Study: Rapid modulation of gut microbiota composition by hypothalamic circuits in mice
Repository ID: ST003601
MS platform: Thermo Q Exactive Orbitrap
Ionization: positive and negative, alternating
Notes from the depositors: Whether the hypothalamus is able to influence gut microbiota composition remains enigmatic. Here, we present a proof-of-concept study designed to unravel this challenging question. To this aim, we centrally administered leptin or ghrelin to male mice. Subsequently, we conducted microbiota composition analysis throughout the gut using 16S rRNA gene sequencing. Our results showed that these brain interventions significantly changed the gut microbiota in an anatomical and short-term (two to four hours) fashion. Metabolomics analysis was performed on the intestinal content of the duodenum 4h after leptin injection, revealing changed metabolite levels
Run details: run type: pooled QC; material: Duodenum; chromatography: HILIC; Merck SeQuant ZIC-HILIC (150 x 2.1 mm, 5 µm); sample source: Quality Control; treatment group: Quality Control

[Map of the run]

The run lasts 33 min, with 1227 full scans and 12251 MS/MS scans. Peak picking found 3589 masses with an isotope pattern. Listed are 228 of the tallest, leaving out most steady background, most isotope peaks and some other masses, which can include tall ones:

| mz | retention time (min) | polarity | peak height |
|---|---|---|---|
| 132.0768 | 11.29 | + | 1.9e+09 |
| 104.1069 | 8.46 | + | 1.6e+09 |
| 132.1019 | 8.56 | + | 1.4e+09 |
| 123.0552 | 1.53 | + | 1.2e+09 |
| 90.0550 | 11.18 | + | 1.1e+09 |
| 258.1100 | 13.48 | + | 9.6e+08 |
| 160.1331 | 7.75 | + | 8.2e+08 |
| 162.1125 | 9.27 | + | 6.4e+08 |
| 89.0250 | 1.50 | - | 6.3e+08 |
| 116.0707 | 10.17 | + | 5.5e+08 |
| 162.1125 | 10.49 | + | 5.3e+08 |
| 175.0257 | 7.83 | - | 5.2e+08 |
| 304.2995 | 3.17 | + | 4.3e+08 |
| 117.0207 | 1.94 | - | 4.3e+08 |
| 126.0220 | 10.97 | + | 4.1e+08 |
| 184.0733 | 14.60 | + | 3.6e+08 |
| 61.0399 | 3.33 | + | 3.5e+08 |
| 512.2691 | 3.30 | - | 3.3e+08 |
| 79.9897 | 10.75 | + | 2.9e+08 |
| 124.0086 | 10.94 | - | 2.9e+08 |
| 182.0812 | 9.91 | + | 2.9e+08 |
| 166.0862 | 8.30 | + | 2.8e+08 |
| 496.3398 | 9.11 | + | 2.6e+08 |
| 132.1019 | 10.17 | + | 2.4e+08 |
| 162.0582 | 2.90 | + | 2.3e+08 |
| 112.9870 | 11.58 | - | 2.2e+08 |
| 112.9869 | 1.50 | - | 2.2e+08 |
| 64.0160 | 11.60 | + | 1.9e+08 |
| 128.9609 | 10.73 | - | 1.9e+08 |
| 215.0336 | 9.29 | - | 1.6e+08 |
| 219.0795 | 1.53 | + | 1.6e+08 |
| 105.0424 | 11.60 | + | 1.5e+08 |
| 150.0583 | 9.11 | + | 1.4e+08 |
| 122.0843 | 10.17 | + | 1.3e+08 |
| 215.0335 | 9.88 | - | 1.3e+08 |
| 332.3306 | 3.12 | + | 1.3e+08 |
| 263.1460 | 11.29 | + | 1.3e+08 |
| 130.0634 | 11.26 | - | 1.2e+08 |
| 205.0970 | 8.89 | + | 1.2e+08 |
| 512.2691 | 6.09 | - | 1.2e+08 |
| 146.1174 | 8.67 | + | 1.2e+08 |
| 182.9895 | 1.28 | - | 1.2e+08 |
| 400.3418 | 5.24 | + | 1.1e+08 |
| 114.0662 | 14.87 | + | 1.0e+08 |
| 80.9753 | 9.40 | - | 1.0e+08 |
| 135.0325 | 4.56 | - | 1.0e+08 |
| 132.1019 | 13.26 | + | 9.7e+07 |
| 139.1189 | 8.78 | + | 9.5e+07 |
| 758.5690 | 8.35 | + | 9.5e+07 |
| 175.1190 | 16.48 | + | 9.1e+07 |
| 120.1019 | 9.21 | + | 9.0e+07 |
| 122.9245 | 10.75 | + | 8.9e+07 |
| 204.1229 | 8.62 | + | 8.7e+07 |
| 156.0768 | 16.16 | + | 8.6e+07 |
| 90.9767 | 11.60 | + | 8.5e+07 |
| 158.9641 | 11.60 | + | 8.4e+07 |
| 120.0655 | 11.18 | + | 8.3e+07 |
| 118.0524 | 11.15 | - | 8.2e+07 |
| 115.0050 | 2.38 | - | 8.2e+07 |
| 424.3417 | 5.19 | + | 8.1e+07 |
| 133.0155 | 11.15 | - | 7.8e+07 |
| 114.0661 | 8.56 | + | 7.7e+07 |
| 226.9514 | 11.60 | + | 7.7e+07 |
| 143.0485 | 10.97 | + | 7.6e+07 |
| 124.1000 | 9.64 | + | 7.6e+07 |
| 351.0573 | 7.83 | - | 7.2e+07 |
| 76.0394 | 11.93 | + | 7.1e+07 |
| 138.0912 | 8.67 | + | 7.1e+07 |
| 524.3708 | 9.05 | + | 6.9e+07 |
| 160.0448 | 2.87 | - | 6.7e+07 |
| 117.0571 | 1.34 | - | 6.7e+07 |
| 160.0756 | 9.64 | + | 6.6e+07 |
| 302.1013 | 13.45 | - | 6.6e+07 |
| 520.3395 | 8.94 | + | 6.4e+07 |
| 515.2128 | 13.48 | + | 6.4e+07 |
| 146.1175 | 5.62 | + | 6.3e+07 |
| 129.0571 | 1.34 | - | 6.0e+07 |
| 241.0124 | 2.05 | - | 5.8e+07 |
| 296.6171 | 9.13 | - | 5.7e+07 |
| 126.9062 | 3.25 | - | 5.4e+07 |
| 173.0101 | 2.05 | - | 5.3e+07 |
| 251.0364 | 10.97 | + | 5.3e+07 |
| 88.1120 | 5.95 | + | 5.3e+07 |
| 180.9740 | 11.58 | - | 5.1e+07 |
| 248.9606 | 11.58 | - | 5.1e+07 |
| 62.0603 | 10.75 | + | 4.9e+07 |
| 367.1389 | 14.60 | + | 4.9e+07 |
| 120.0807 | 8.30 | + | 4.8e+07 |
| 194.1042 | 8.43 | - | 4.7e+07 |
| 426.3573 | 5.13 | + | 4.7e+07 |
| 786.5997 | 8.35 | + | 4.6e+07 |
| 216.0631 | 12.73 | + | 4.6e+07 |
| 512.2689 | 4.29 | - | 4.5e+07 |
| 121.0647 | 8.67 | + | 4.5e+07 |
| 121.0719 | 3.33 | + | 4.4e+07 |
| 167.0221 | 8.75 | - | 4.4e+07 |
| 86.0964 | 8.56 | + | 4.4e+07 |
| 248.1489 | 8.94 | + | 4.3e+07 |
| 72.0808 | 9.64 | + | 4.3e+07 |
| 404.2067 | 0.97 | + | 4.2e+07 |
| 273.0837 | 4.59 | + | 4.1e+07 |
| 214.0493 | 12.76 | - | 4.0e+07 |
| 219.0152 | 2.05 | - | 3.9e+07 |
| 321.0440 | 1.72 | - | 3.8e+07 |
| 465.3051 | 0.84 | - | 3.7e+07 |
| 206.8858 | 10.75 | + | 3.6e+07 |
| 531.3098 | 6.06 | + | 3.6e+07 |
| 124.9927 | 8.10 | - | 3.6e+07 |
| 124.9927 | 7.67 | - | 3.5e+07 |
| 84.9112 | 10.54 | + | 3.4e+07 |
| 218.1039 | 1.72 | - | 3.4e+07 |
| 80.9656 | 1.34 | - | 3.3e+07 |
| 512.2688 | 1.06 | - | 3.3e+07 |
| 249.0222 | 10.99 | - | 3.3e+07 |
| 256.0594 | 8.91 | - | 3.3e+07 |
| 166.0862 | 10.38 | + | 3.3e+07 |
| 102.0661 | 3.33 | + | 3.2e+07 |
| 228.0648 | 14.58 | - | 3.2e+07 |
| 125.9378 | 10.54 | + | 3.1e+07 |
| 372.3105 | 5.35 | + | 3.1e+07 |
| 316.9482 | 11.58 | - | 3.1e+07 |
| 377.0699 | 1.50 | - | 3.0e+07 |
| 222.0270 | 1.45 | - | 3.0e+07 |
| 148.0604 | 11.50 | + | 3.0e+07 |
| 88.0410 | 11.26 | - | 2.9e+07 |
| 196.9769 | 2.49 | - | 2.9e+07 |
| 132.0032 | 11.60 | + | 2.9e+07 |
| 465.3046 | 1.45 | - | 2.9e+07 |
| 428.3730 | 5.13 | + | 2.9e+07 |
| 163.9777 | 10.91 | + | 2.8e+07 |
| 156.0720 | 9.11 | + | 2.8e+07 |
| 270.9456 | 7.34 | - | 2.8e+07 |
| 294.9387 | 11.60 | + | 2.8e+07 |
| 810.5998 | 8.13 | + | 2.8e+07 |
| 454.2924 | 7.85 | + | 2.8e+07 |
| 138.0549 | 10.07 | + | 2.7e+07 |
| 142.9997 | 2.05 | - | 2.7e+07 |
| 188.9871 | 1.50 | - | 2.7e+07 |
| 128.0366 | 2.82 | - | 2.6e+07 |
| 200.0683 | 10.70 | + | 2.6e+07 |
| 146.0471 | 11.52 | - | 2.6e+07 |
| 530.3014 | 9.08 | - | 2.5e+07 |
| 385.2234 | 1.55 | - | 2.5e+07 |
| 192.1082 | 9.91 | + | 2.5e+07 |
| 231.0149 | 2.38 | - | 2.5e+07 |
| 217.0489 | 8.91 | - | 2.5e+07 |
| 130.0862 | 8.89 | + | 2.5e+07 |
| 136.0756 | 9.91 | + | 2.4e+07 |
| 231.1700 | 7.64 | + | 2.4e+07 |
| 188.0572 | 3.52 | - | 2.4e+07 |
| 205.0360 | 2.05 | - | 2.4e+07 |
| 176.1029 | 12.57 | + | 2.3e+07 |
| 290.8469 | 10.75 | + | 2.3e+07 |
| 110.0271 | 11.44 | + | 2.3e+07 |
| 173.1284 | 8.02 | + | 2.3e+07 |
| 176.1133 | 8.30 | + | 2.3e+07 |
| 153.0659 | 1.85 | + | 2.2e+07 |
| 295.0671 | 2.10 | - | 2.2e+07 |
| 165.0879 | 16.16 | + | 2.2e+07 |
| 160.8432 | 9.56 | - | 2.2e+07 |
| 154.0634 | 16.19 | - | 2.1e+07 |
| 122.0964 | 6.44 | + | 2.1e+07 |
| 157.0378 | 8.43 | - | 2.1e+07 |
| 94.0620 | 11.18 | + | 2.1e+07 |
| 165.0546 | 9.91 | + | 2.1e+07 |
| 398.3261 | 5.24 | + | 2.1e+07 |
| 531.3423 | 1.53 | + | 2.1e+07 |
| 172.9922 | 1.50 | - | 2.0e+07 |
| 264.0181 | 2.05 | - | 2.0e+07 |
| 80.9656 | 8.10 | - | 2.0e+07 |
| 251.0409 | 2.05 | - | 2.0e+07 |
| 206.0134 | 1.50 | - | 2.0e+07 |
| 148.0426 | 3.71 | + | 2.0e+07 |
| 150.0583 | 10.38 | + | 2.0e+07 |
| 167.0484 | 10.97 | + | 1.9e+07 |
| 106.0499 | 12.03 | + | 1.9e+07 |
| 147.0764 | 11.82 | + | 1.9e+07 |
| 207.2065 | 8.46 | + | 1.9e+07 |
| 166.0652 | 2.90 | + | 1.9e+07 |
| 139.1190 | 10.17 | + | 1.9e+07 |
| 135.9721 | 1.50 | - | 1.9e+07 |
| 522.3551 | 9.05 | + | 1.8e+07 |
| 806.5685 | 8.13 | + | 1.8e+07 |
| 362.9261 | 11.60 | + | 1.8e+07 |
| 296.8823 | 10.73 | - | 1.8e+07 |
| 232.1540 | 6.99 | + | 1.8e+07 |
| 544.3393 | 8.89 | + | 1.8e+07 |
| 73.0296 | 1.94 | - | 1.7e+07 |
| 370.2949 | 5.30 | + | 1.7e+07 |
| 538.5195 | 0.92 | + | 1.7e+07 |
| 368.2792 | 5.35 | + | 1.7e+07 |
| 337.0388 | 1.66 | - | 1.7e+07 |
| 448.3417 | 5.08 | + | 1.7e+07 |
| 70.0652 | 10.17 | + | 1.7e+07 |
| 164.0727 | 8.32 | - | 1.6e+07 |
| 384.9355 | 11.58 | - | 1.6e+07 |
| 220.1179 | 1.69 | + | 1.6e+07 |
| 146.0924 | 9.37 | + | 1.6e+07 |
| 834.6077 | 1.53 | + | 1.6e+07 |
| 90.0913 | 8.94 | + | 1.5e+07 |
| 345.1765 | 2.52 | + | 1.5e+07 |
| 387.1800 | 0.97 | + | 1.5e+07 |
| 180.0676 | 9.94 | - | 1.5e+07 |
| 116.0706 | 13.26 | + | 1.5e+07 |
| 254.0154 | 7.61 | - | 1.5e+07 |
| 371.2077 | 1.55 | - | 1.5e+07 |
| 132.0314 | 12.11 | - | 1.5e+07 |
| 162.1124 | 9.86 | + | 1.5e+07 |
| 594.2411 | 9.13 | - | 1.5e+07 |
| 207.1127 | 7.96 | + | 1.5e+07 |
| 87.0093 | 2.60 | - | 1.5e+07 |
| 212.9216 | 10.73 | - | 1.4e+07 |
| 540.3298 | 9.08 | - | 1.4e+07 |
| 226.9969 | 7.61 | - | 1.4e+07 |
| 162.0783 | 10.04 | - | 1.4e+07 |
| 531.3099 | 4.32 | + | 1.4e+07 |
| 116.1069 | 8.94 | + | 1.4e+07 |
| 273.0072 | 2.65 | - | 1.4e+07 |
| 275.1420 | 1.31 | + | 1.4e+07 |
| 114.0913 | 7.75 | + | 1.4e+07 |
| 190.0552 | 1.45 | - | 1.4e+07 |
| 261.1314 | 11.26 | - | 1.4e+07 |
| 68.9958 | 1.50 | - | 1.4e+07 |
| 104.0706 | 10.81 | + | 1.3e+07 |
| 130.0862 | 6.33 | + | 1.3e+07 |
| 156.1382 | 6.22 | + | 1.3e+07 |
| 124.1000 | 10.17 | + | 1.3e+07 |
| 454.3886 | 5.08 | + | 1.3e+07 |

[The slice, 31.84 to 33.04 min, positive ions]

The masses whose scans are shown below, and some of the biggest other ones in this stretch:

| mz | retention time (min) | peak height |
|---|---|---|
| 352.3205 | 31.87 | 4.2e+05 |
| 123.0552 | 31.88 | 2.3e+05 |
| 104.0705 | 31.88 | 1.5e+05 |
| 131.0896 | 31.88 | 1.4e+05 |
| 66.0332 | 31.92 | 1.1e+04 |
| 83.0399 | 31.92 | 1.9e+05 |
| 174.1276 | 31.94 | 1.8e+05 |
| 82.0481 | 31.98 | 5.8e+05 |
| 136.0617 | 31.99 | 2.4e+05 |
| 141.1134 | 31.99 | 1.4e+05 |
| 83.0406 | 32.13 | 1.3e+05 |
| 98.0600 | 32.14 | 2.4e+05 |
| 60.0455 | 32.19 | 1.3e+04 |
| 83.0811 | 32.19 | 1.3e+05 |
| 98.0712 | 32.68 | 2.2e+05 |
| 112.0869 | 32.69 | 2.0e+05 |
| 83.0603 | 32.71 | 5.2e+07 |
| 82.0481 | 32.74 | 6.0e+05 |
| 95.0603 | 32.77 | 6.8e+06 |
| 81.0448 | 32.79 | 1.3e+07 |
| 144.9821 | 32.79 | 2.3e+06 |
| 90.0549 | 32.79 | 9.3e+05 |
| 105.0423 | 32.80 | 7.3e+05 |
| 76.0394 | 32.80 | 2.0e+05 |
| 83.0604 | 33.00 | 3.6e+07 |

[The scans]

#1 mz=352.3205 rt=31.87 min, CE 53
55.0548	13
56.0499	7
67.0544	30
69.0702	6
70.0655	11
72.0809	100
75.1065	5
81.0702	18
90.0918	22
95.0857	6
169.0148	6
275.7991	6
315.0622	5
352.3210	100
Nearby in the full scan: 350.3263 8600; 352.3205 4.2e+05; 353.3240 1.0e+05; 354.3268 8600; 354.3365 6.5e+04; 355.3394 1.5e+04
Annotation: [M+H]+ of C22H41NO2; a weak lead is 2-(dimethylamino)ethyl (9Z,12Z)-octadeca-9,12-dienoate, CCCCCC=CCC=CCCCCCCCC(=O)OCCN(C)C or something close to it. Class: Fatty Acyls.
Fragment ions:
  352.3210 C22H42NO2+ (precursor)
  95.0857 C7H11+
  90.0918 C4H12NO+
  81.0702 C6H9+
  72.0809 C4H10N+
  70.0655 C4H8N+
  69.0702 C5H9+
  67.0544 C5H7+
  56.0499 C3H6N+
  55.0548 C4H7+

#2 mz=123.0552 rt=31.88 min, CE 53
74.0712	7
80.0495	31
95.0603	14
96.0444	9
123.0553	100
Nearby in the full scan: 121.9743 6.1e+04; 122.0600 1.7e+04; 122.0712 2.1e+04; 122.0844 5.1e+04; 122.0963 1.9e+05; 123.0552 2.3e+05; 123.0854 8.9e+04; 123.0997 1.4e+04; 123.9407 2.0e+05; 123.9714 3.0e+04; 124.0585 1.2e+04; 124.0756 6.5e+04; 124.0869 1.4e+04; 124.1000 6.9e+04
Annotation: [M+H]+ of C6H6N2O; best candidate, uncertain: Nicotinamide, NC(=O)c1cccnc1.
Structure candidates for C6H6N2O [M+H]+, most likely first:
  Nicotinamide, NC(=O)c1cccnc1, p=69%
  Isonicotinamide, NC(=O)c1ccncc1, p=4%
  something else, p=27%
Fragment ions:
  123.0553 C6H7N2O+ (precursor)
  96.0444 C5H6NO+
  95.0603 C5H7N2+
  80.0495 C5H6N+

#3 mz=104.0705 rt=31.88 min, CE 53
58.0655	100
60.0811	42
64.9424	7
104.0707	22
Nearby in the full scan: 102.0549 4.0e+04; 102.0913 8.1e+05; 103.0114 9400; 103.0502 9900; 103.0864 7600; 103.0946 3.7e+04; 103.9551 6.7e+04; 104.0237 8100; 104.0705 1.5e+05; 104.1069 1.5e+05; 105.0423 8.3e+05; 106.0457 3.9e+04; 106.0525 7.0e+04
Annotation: C4H10NO2+; most likely C4H9NO2 as [M+H]+. No structure assigned. The spectrum may be mixed.
Structure candidates for C4H9NO2 [M+H]+, most likely first:
  Dimethylglycine, CN(C)CC(=O)O, p=18%
  N-Ethylglycine, CCNCC(=O)O, p=4%
  2-aminobutyric acid, CCC(N)C(=O)O, p=3%
  something else, p=75%
Fragment ions:
  104.0707 C4H10NO2+ (precursor)
  60.0811 C3H10N+
  58.0655 C3H8N+

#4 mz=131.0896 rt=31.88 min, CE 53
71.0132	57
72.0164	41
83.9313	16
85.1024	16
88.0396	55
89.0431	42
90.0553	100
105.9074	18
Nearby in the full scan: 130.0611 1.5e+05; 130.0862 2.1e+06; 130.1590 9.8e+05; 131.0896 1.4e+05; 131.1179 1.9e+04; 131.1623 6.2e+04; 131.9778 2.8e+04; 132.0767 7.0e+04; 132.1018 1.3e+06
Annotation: C6H12NO2+; most likely C6H11NO2 as [M+H]+. No structure assigned. The selected precursor is its M+1 isotope peak.

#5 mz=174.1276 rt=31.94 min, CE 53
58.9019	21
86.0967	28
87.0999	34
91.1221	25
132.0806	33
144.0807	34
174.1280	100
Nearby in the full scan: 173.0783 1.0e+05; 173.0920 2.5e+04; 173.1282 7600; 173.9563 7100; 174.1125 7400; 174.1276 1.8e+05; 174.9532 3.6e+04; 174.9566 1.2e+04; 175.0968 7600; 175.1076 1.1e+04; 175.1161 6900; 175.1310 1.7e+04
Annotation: Ion formula C12H16N+; adduct and structure open.
Structure candidates for C12H17NO [M+H-H2O]+, most likely first:
  Pentedrone, CCCC(NC)C(=O)c1ccccc1, p=14%
  something else, p=86%
Fragment ions:
  174.1280 C12H16N+ (precursor)
  144.0807 C10H10N+
  132.0806 C9H10N+
  86.0967 C5H12N+

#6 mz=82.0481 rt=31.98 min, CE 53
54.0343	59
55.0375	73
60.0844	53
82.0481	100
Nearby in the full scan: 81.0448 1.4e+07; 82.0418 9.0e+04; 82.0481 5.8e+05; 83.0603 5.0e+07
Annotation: Ion formula C4H5N2+; adduct and structure open. The selected precursor is its M+1 isotope peak.

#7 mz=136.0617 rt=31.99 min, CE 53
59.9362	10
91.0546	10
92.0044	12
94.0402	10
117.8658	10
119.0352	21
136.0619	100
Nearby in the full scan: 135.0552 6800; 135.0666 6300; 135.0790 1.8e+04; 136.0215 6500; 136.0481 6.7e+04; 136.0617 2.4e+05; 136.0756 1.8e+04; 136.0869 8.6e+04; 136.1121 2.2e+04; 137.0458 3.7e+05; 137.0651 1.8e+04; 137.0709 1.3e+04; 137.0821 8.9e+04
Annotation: Ion formula C5H6N5+; adduct and structure open.

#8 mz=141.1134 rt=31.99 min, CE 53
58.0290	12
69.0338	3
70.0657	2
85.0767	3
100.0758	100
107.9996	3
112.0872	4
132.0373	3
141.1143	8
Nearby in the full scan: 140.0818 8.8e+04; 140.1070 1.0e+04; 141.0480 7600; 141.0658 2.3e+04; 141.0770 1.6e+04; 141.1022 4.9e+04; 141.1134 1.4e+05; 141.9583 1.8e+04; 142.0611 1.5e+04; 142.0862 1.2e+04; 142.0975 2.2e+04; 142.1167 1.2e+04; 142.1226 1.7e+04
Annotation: Ion formula C6H13N4+; adduct and structure open.

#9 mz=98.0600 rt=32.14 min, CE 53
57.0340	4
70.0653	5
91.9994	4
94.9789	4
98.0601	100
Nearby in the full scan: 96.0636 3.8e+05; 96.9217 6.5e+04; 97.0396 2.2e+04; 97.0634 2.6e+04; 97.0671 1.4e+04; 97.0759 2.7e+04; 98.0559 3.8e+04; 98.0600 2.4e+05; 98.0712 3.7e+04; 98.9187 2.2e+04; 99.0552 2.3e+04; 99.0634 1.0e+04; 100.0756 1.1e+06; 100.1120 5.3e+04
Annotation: Ion formula C5H8NO+; adduct and structure open.
Fragment ions:
  98.0601 C5H8NO+ (precursor)
  70.0653 C4H8N+
  57.0340 C3H5O+

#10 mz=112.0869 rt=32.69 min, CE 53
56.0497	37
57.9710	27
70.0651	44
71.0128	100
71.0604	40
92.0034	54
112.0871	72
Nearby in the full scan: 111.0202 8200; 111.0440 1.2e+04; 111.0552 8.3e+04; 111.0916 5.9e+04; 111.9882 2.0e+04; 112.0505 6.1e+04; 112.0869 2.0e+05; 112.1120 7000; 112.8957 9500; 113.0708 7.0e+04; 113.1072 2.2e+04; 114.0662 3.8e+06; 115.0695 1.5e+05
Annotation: Ion formula probably C5H10N3+.

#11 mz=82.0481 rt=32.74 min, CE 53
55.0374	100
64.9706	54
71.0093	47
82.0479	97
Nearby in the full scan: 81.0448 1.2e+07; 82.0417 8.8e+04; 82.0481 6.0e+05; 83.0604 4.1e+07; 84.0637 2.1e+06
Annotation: Ion formula C4H5N2+; adduct and structure open. The selected precursor is its M+1 isotope peak.

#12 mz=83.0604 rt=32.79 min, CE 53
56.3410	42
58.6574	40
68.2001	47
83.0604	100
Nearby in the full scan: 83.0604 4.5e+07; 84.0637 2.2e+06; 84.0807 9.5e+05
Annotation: Ion formula C4H7N2+; adduct and structure open. A better scan would help confirm this. Some main peaks are unassigned, so the spectrum may be mixed.

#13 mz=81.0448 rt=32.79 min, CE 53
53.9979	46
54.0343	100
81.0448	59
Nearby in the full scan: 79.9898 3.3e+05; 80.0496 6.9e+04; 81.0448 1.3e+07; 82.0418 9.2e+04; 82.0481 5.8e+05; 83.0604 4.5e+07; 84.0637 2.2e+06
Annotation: Ion formula C4H5N2+; adduct and structure open. A better scan would help confirm this.
Structure candidates for C4H4N2 [M+H]+, most likely first:
  Pyrimidine, c1cncnc1, p=14%
  Pyrazine, c1cnccn1, p=8%
  something else, p=78%
Fragment ions:
  81.0448 C4H5N2+ (precursor)
  54.0343 C3H4N+

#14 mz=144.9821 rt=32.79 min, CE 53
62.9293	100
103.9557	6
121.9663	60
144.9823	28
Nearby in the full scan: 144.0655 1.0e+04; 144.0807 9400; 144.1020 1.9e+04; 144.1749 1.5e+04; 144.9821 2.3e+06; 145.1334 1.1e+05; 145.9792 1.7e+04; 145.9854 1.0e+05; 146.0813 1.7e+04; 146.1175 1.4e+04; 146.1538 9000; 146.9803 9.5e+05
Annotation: Likely inorganic or metal-containing ion.

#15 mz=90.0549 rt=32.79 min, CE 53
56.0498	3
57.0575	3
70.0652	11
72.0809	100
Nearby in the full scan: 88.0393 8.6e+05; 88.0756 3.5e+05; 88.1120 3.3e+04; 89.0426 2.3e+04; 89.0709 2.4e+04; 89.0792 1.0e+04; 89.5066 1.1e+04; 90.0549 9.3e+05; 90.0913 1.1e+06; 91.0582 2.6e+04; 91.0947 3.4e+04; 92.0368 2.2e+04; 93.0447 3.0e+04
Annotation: Ion formula C3H8NO2+; adduct and structure open. Some main peaks are unassigned, so the spectrum may be mixed. The spectrum may be mixed.

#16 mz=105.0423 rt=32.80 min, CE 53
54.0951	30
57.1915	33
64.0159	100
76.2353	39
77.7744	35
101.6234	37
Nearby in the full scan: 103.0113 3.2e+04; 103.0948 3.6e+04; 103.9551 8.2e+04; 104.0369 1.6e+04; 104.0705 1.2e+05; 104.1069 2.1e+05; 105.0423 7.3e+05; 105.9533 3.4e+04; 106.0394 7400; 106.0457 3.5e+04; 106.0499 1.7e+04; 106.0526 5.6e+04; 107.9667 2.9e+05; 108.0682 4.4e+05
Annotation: Ion formula C4H6N2Na+; adduct and structure open. Another ion of the same compound would help confirm this. Some main peaks are unassigned, so the spectrum may be mixed.

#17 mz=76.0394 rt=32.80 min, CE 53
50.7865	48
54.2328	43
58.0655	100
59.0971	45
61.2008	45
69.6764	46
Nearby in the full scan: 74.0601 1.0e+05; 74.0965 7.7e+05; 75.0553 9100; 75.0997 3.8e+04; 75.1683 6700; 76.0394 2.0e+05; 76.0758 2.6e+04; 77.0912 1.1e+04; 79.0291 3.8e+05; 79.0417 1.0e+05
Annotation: Ion formula probably C2H6NO2+. A better scan would help confirm this. Some main peaks are unassigned, so the spectrum may be mixed.

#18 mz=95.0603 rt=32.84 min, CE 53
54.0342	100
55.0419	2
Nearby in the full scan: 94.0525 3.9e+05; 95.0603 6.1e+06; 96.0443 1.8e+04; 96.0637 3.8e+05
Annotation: Ion formula C5H7N2+; adduct and structure open.
Fragment ions:
  54.0342 C3H4N+

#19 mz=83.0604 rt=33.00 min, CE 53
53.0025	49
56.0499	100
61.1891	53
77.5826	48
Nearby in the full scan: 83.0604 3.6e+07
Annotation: C4H7N2+; most likely C4H6N2 as [M+H]+. No structure assigned.

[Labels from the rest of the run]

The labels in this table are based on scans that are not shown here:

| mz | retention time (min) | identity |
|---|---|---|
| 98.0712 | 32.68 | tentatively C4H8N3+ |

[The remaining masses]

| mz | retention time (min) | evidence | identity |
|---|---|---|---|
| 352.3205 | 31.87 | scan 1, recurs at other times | tentatively 2-(dimethylamino)ethyl (9Z,12Z)-octadeca-9,12-dienoate or an isomer, C22H41NO2 [M+H]+ (perhaps background, or a peak's tail) |
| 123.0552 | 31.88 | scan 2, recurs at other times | tentatively Nicotinamide, C6H6N2O [M+H]+ (perhaps background, or a peak's tail) |
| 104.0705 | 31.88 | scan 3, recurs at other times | probably C4H9NO2 [M+H]+ (the spectrum may be mixed) (perhaps background, or a peak's tail) |
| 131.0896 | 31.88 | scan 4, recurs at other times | perhaps an isotope peak of C6H12NO2+ (perhaps background, or a peak's tail) |
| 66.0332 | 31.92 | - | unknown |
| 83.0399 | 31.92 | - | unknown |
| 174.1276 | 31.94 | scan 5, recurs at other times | C12H16N+ (perhaps background, or a peak's tail) |
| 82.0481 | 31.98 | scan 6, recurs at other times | perhaps an isotope peak of C4H5N2+ (perhaps background, or a peak's tail) |
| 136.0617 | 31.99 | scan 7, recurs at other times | probably C5H6N5+ (perhaps background, or a peak's tail) |
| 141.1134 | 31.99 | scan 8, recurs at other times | probably C6H13N4+ (perhaps background, or a peak's tail) |
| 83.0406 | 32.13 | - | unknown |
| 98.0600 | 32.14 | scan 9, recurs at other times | C5H8NO+ (perhaps background, or a peak's tail) |
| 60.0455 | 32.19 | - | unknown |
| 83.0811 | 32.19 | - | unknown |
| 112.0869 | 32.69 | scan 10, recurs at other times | tentatively C5H10N3+ (perhaps background, or a peak's tail) |
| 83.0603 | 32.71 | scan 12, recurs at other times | probably C4H7N2+ (the spectrum may be mixed) (perhaps background, or a peak's tail) |
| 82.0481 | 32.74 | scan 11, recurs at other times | perhaps an isotope peak of C4H5N2+ (perhaps background, or a peak's tail) |
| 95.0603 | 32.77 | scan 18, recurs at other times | C5H7N2+ (perhaps background, or a peak's tail) |
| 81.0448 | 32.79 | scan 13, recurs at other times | probably C4H5N2+ (perhaps background, or a peak's tail) |
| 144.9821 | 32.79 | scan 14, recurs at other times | probably an inorganic or metal-containing ion (perhaps background, or a peak's tail) |
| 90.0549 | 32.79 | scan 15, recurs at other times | probably C3H8NO2+ (the spectrum may be mixed) (perhaps background, or a peak's tail) |
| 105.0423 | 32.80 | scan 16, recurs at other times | probably C4H6N2Na+ (the spectrum may be mixed) (perhaps background, or a peak's tail) |
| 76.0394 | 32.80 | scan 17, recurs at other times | tentatively C2H6NO2+ (the spectrum may be mixed) (perhaps background, or a peak's tail) |
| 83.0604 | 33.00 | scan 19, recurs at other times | probably C4H6N2 [M+H]+ (perhaps background, or a peak's tail) |